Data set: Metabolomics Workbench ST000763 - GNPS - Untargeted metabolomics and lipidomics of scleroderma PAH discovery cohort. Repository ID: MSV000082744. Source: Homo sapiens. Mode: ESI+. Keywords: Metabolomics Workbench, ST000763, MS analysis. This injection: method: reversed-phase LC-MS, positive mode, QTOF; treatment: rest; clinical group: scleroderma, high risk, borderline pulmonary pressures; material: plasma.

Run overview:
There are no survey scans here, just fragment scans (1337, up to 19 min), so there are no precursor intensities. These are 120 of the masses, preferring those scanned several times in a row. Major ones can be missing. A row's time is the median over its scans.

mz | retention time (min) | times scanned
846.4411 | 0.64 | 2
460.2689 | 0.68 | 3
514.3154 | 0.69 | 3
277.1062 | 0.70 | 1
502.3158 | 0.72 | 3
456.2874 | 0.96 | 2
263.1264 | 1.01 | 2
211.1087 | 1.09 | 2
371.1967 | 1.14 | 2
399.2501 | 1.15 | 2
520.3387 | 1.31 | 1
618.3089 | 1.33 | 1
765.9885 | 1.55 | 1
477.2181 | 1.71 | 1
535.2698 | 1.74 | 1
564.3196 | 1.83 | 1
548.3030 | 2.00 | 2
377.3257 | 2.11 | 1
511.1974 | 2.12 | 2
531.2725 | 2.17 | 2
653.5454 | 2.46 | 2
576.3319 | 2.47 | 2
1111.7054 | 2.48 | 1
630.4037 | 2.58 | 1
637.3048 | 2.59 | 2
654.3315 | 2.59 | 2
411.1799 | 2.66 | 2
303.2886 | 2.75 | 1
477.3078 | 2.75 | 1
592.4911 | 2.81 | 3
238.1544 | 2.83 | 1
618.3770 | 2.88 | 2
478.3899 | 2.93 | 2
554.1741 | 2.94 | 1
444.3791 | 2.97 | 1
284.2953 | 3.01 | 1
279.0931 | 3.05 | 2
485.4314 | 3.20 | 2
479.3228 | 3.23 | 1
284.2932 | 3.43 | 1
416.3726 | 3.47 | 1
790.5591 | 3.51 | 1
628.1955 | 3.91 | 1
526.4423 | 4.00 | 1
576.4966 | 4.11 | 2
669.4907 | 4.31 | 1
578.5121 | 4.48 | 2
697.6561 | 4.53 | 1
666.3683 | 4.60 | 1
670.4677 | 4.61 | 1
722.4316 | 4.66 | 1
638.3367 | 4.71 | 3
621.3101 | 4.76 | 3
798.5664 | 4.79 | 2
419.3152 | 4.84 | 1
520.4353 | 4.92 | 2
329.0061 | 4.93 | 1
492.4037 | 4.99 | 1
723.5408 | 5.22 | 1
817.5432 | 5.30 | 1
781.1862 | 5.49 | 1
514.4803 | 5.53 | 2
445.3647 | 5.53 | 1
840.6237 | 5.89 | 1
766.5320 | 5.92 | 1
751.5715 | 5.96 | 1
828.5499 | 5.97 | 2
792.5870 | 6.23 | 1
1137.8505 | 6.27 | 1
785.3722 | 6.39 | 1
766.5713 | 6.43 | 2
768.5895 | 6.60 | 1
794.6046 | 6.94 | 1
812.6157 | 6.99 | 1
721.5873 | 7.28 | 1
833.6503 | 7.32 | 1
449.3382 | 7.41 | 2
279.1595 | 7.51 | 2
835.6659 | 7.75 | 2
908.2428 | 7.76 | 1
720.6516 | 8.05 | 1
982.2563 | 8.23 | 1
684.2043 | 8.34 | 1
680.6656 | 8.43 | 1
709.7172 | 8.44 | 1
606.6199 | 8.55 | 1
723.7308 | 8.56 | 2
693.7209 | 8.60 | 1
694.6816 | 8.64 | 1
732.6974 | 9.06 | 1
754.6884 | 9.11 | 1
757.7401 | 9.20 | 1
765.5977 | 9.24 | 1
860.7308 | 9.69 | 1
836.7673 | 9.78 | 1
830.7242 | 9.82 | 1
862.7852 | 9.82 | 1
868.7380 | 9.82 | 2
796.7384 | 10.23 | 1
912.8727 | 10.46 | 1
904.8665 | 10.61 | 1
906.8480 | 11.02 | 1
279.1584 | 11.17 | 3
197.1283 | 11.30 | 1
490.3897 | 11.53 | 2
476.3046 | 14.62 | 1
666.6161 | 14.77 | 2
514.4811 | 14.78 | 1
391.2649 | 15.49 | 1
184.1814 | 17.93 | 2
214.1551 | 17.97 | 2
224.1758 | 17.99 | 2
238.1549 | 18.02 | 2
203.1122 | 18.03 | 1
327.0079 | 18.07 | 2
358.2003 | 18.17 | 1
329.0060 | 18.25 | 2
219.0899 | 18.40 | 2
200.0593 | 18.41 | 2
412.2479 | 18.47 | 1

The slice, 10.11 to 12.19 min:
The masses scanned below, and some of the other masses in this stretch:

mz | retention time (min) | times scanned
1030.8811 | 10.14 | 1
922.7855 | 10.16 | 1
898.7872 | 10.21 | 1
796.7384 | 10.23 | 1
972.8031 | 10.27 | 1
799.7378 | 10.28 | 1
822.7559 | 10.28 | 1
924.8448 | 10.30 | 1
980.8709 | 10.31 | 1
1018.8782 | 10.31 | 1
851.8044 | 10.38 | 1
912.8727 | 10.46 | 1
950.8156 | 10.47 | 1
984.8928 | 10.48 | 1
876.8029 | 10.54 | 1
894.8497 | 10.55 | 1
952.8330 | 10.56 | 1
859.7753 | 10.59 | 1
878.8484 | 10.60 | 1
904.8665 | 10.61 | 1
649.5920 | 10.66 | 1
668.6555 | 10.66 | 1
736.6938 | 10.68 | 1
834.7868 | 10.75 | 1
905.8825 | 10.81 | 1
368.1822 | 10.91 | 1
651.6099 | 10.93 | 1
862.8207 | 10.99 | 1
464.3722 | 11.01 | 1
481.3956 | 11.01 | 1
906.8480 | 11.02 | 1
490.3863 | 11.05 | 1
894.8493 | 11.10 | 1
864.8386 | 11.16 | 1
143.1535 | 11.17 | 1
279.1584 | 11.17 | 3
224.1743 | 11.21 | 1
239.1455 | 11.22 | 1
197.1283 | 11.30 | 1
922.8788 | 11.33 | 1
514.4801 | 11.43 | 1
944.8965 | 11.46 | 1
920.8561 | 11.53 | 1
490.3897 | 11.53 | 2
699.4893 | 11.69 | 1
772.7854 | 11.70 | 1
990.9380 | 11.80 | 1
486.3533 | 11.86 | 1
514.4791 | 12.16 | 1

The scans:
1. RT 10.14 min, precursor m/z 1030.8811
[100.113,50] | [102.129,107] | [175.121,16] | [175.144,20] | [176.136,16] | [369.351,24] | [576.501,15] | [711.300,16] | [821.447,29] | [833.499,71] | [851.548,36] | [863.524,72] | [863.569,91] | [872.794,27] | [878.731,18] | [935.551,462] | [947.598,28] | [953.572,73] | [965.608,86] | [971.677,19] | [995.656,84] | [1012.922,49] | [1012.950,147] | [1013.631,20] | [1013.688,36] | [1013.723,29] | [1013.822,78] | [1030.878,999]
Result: Best ion formula, uncertain: C67H116NO6+.

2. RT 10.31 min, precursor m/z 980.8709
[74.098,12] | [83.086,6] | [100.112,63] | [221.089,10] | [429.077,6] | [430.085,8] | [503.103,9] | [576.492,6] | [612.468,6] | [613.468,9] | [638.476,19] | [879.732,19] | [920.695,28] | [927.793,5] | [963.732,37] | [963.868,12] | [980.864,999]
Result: Low-mass fragments fit 100.112 C6H14N+, 83.086 C6H11+.

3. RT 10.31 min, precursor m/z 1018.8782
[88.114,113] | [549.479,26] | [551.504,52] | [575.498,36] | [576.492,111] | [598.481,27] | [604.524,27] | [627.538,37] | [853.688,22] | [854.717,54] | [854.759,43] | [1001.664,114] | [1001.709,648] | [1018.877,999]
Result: Best ion formula, uncertain: C66H116NO6+. A better scan would help confirm this.

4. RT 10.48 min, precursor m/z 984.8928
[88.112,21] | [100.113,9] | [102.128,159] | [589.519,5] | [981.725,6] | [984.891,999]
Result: Best ion formula, uncertain: C63H118NO6+. Confidence 0.87. Likely class: Glycerolipids.

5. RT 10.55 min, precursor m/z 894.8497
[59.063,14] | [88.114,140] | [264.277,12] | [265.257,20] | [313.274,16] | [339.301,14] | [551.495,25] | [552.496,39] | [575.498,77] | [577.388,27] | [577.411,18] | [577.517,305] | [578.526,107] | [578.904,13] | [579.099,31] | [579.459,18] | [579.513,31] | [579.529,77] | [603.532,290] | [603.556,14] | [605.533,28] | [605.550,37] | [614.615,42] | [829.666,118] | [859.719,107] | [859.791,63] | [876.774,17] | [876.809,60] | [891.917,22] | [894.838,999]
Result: Ion formula C56H112NO6+; adduct and structure open.

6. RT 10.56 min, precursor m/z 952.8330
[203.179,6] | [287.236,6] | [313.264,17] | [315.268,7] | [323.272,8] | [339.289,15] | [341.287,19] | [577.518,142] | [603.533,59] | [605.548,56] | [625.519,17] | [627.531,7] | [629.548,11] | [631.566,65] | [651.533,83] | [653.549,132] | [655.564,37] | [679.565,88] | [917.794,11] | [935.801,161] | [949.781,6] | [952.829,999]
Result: Ion formula C61H110NO6+; adduct and structure open. Confidence 1.00. Likely class: Glycerolipids.

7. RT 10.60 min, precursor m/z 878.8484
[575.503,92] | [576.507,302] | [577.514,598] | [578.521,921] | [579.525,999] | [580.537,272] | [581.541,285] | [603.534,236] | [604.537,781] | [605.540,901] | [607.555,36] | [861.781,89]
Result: Best ion formula, uncertain: C56H112NO5+. A better scan would help confirm this.

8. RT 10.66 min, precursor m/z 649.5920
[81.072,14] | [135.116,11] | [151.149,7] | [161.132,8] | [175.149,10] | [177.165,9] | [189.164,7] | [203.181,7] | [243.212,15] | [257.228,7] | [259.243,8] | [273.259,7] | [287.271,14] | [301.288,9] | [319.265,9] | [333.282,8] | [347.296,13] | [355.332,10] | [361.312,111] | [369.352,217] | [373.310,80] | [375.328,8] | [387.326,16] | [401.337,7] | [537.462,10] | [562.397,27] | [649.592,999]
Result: A weak lead: CE 18:2, C45H76O2, [M+H]+. Confidence 0.56.

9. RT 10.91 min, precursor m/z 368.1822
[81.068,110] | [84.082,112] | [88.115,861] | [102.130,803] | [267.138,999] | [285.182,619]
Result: Best ion formula, uncertain: C20H27NNaO4+. A better scan would help confirm this.

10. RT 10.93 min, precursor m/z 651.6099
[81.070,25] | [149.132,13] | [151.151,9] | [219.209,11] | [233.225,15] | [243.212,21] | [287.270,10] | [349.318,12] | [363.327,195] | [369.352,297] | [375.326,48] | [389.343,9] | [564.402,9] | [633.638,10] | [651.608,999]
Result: A weak lead: CE 18:1, C45H78O2, [M+H]+. Confidence 0.59.

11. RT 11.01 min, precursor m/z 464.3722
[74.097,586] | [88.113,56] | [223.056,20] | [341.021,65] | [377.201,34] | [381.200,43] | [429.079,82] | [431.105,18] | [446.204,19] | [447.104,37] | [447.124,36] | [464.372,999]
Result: Best ion formula, uncertain: C28H50NO4+. A better scan would help confirm this. Confidence 0.73.

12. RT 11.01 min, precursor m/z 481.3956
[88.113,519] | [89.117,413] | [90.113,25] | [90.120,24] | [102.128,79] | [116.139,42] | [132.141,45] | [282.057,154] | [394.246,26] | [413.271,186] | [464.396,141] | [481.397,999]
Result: Low-mass fragments fit 102.128 C6H16N+, 88.113 C5H14N+.

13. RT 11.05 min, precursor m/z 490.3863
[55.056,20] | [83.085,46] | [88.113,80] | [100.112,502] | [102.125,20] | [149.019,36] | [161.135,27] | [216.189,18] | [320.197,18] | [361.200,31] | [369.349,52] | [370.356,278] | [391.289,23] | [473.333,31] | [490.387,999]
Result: Likely formula C30H51NO4 ([M+H]+, ion C30H52NO4+). Confidence 0.72. Likely class: Steroids and steroid derivatives. A better scan would help confirm this.

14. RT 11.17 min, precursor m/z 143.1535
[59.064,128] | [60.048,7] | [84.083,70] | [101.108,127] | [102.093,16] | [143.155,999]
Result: Losses from the precursor: C3H6 to 101.108. Likely formula C8H18N2 ([M+H]+, ion C8H19N2+).

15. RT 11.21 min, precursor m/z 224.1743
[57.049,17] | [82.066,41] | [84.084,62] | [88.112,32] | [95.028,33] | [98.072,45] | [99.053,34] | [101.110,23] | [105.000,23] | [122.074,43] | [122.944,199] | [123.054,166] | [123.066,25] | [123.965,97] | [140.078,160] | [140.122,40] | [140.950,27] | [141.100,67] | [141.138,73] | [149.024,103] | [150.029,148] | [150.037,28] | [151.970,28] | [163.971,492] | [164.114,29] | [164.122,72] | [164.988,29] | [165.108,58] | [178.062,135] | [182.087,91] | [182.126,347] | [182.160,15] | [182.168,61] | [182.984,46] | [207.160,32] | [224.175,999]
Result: Low-mass fragments fit 88.112 C5H14N+.

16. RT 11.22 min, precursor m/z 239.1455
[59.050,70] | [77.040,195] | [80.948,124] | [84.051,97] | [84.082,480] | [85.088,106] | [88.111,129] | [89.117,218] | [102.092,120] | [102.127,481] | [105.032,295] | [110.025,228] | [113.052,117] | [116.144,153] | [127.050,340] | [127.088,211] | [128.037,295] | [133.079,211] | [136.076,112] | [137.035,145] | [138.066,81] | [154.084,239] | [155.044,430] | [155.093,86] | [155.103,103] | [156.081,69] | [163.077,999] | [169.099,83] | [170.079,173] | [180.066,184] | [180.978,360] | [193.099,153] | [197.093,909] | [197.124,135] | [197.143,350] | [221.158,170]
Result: Low-mass fragments fit 88.111 C5H14N+, 77.040 C6H5+, 59.050 C3H7O+.

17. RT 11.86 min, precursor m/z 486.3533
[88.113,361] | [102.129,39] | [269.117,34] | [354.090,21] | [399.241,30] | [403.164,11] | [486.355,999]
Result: Low-mass fragments fit 102.129 C6H16N+, 88.113 C5H14N+.

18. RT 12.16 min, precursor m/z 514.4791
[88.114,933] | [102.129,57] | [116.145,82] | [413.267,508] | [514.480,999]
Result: Low-mass fragments fit 116.145 C7H18N+, 102.129 C6H16N+.

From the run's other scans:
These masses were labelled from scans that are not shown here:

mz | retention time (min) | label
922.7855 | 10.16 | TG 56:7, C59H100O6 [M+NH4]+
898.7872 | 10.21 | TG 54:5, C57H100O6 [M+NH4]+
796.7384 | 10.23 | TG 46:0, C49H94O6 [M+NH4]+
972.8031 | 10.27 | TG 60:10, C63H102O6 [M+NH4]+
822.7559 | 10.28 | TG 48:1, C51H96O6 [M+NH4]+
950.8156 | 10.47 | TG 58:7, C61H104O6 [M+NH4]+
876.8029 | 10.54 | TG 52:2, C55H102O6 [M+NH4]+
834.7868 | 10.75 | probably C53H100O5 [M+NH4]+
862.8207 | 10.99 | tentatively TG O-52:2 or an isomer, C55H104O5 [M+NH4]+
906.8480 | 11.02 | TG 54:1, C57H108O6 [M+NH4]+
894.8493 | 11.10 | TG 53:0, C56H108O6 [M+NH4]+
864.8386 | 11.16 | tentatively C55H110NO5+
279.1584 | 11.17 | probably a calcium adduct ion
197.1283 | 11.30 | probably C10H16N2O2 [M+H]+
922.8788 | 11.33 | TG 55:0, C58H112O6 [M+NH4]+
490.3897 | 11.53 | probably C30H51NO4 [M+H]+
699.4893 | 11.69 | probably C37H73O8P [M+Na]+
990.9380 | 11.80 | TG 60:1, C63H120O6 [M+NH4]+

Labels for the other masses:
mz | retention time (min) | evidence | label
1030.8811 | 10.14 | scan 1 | tentatively C67H116NO6+
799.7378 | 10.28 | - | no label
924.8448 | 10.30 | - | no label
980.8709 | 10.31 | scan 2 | no label
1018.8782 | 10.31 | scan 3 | tentatively C66H116NO6+
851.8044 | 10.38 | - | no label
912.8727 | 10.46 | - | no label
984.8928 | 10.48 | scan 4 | tentatively C63H118NO6+
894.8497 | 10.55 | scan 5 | probably C56H112NO6+
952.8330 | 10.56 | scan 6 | C61H110NO6+
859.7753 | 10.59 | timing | probably [M+H]+ of the molecule that gives 876.8029 (TG 52:2)
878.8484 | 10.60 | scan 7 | tentatively C56H112NO5+
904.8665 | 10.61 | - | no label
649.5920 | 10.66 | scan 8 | tentatively CE 18:2, C45H76O2 [M+H]+
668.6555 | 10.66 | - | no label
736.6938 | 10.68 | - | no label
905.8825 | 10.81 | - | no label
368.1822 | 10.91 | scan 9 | tentatively C20H27NNaO4+
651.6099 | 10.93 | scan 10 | tentatively CE 18:1, C45H78O2 [M+H]+
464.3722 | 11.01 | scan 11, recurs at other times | tentatively C28H50NO4+ (perhaps background, or a peak's tail)
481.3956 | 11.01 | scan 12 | no label
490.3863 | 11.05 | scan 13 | probably C30H51NO4 [M+H]+
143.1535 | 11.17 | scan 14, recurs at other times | probably C8H18N2 [M+H]+ (perhaps background, or a peak's tail)
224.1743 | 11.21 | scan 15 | no label
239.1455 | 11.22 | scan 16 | no label
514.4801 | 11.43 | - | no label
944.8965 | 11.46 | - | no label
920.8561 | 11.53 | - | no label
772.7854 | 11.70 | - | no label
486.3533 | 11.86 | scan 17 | no label
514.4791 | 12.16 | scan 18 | no label

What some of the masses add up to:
- At 10.54 min, 2 masses probably come from one molecule, TG 52:2 (C55H102O6): 876.8029 [M+NH4]+ and 859.7753 [M+H]+.